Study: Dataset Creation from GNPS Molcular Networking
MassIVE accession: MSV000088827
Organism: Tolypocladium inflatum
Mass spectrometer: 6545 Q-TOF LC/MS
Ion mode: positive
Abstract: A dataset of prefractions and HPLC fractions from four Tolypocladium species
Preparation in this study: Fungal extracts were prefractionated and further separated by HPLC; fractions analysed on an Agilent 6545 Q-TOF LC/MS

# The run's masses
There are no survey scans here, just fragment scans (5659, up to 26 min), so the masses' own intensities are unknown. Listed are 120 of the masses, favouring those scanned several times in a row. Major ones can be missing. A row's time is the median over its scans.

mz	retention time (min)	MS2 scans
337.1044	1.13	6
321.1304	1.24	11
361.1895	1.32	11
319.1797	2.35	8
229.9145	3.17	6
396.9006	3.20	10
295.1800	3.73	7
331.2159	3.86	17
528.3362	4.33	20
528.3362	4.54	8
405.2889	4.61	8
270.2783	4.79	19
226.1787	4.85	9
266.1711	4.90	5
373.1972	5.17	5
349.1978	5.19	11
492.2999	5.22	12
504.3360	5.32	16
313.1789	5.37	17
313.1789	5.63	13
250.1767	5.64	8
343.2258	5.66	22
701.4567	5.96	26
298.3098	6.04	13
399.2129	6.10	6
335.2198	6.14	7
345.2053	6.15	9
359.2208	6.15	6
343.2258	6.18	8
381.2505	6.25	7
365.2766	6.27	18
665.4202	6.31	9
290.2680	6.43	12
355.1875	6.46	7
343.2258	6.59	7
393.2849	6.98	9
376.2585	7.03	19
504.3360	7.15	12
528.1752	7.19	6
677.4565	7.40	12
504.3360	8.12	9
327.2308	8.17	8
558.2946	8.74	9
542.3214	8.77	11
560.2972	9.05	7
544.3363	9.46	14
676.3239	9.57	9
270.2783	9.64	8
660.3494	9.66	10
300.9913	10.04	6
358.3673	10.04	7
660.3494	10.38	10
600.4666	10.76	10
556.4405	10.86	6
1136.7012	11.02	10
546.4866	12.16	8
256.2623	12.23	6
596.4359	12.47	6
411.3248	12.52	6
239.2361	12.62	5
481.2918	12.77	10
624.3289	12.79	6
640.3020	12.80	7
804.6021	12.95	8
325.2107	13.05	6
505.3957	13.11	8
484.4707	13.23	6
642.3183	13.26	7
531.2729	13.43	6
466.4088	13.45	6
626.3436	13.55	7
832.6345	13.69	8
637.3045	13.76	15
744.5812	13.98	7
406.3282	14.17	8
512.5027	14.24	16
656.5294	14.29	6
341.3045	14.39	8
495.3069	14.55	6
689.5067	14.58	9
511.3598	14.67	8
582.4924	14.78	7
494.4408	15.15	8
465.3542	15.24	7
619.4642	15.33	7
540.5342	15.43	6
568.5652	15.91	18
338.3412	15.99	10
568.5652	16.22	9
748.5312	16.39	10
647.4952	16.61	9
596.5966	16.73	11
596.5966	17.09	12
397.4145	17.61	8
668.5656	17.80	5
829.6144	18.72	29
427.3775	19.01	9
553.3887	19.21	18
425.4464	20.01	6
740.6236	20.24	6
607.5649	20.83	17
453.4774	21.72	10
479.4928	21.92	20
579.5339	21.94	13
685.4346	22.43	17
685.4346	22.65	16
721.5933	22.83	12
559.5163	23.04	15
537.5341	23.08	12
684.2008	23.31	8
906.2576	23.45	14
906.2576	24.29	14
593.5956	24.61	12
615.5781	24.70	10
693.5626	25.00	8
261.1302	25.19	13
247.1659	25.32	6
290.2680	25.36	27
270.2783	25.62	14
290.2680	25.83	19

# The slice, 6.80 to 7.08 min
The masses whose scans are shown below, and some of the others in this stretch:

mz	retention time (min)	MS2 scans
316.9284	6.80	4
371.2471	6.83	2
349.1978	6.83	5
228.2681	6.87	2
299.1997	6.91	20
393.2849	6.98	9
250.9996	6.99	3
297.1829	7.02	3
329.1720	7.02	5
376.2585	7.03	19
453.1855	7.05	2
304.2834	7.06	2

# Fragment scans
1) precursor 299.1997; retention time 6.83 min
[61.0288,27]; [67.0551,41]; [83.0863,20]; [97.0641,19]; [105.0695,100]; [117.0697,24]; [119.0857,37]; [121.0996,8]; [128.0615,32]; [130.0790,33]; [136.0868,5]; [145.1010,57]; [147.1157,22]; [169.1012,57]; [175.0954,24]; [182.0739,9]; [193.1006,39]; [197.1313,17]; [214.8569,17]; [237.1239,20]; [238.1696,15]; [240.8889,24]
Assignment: The ion is C20H27O2+. Estimated probability 0.97.

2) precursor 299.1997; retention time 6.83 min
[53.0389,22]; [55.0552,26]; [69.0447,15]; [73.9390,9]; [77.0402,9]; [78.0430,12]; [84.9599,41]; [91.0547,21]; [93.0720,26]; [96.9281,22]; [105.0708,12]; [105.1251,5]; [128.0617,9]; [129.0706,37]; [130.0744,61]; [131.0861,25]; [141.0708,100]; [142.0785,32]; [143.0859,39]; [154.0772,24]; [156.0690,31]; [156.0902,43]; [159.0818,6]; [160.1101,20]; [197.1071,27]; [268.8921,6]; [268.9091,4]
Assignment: The ion is C20H27O2+. Estimated probability 0.94.

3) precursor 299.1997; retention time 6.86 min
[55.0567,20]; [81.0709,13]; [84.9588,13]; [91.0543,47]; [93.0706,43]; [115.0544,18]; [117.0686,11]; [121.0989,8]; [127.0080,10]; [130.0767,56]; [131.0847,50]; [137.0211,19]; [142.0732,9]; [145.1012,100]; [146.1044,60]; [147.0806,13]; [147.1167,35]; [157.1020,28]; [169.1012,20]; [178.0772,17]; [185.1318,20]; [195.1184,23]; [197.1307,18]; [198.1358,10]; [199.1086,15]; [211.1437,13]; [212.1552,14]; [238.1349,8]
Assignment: The ion is C20H27O2+. Estimated probability 0.95.

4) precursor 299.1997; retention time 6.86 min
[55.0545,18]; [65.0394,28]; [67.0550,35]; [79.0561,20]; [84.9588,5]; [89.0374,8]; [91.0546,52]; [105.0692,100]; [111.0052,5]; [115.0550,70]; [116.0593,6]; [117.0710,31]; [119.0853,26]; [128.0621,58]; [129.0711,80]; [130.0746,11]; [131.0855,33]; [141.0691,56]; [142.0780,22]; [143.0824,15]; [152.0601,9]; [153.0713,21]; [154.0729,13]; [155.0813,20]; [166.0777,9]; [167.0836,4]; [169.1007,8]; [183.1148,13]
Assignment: The ion is C20H27O2+. This scan alone may not settle the call. Estimated probability 0.97.

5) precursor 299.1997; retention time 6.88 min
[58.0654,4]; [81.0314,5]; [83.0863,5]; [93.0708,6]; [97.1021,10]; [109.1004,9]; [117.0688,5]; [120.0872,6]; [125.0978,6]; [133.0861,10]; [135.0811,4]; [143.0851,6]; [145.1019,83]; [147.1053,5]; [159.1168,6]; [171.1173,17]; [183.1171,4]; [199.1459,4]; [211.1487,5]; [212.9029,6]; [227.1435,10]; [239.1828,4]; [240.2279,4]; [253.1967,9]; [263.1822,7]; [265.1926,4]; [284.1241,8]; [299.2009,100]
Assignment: Assigned product ions: 227.1435 C16H19O+, 171.1173 C13H15+, 145.1019 C11H13+, 97.1021 C7H13+. The ion is C20H27O2+. Estimated probability 0.97.

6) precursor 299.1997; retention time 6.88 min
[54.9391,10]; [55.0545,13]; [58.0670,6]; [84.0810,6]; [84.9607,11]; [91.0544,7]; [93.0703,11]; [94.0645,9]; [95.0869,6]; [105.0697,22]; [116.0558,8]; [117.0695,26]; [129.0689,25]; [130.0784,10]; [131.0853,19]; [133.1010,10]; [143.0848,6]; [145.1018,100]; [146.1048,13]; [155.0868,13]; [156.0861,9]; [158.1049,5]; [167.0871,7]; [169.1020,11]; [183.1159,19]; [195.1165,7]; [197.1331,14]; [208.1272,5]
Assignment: The ion is C20H27O2+. Estimated probability 1.00.

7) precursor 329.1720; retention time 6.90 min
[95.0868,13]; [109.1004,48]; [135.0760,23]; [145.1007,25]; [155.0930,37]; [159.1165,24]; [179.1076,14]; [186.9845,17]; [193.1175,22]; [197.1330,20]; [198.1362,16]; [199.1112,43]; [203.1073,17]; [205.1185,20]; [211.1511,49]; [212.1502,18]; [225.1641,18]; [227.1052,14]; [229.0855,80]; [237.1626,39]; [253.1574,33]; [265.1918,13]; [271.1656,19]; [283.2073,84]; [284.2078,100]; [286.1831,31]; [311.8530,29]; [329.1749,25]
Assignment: By mass alone: 159.1165 C12H15+, 155.0930 C6H11N4O+, 145.1007 C11H13+.

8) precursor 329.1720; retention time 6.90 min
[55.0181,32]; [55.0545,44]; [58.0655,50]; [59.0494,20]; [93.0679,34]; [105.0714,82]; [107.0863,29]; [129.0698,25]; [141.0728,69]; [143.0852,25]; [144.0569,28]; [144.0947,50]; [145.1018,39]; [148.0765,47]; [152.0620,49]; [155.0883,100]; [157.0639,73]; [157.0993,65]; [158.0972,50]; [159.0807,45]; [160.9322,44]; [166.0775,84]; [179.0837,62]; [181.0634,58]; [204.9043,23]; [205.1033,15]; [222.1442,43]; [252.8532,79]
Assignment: Tentative composition C18H26NaO4+.

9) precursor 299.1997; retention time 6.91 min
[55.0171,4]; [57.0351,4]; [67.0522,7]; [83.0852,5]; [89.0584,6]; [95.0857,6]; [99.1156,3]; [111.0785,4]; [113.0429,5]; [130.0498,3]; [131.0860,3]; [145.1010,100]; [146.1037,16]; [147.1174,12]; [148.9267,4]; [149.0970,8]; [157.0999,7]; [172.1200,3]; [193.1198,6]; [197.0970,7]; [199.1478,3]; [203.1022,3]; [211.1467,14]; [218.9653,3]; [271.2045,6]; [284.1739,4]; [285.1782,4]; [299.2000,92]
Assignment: The ion is C20H27O2+. Estimated probability 0.96.

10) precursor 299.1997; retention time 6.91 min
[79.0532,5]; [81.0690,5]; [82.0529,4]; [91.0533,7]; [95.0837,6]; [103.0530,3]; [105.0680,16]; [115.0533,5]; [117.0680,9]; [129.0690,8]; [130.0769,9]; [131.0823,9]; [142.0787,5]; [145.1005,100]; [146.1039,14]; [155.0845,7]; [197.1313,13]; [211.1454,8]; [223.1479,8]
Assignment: The ion is C20H27O2+. This scan alone may not settle the call. Estimated probability 0.94.

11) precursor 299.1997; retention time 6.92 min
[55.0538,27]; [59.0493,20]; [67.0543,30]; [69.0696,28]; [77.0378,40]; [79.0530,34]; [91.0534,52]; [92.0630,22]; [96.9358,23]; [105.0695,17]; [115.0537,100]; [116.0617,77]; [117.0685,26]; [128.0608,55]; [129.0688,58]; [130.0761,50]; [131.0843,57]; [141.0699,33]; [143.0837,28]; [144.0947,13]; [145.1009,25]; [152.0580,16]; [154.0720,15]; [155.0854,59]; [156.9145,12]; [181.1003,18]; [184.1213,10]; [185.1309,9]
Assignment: The ion is C20H27O2+. This scan alone may not settle the call. Estimated probability 0.91.

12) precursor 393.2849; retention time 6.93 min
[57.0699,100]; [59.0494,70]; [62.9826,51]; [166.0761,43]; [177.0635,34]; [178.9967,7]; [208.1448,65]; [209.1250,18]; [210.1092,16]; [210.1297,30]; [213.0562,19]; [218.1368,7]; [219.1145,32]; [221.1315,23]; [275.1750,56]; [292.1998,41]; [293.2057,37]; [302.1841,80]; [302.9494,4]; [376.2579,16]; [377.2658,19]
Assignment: Tentative composition C21H37N4O3+. This scan alone may not settle the call.

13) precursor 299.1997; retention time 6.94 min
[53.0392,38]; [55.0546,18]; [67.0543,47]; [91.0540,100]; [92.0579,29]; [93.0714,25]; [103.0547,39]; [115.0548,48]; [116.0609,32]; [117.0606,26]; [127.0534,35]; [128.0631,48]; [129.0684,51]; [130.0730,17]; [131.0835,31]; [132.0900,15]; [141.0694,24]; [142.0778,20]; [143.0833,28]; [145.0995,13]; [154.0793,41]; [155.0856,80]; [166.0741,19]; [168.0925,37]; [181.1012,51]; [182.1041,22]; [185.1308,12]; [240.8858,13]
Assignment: The ion is C20H27O2+. This scan alone may not settle the call. Estimated probability 0.91.

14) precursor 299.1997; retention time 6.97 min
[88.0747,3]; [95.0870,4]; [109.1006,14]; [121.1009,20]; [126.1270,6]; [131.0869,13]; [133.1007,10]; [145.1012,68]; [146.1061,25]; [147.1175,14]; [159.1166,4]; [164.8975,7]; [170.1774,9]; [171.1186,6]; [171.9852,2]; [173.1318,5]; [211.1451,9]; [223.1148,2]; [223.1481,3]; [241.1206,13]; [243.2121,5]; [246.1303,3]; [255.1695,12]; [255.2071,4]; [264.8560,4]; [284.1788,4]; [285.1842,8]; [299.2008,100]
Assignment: Assigned ions: 147.1175 C11H15+, 145.1012 C11H13+, 121.1009 C9H13+. The ion is C20H27O2+. Estimated probability 0.97.

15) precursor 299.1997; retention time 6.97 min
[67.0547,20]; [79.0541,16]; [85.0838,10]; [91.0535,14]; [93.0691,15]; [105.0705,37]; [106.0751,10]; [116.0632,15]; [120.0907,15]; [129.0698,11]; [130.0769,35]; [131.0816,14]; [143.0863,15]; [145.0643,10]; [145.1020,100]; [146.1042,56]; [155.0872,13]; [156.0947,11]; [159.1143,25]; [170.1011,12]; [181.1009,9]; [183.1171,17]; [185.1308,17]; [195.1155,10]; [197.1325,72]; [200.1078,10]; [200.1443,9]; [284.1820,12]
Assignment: The ion is C20H27O2+. Estimated probability 0.99.

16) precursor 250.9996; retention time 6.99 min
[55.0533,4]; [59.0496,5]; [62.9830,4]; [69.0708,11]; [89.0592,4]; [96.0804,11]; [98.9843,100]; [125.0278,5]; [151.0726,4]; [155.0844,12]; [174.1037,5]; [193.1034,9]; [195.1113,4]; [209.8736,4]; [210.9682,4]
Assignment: Peaks explained: 69.0708 C5H9+, 59.0496 C3H7O+. [M+H]+ of C6H13Cl2O4P, probably Bis-(1-chloro-2-propyl) phosphate, CC(CCl)OP(=O)(O)OC(C)CCl. Estimated probability 0.72.
Ranked candidates for C6H13Cl2O4P [M+H]+: Bis-(1-chloro-2-propyl) phosphate, CC(CCl)OP(=O)(O)OC(C)CCl, p=72% | none of these, p=28%

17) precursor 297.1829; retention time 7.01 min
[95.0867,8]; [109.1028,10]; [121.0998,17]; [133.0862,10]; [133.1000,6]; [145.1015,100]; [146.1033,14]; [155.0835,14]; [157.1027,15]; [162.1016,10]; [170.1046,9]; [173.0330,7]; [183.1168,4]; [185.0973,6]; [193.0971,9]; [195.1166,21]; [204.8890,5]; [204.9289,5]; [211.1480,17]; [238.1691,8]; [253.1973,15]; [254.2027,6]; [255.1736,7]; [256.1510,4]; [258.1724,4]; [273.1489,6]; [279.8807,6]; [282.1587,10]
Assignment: By mass alone: 145.1015 C11H13+, 133.0862 C6H13O3+. Formula candidates: C20H25O2+, score 0.11.

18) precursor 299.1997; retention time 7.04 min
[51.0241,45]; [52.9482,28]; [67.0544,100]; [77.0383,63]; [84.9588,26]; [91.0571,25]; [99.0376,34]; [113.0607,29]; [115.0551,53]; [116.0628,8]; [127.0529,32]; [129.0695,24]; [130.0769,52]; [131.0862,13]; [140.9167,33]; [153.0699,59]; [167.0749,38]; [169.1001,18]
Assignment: The ion is C20H27O2+. Estimated probability 0.98.
Ranked candidates for C20H26O2 [M+H]+: Norethynodrel, C#CC1(O)CCC2C3CCC4=C(CCC(=O)C4)C3CCC21C, p=11% | none of these, p=89%

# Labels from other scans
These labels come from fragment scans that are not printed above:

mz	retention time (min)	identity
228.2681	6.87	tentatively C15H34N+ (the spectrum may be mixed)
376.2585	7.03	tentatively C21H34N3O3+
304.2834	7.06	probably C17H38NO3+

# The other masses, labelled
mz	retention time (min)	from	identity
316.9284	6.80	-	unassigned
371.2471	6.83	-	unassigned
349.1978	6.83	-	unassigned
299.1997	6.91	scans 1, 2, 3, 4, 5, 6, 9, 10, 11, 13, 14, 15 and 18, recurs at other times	C20H27O2+ (perhaps background, or a peak's tail)
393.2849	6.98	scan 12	tentatively C21H37N4O3+
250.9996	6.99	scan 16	likely Bis-(1-chloro-2-propyl) phosphate, C6H13Cl2O4P [M+H]+, usually a lab contaminant
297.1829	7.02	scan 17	unassigned
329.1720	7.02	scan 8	tentatively C18H26NaO4+
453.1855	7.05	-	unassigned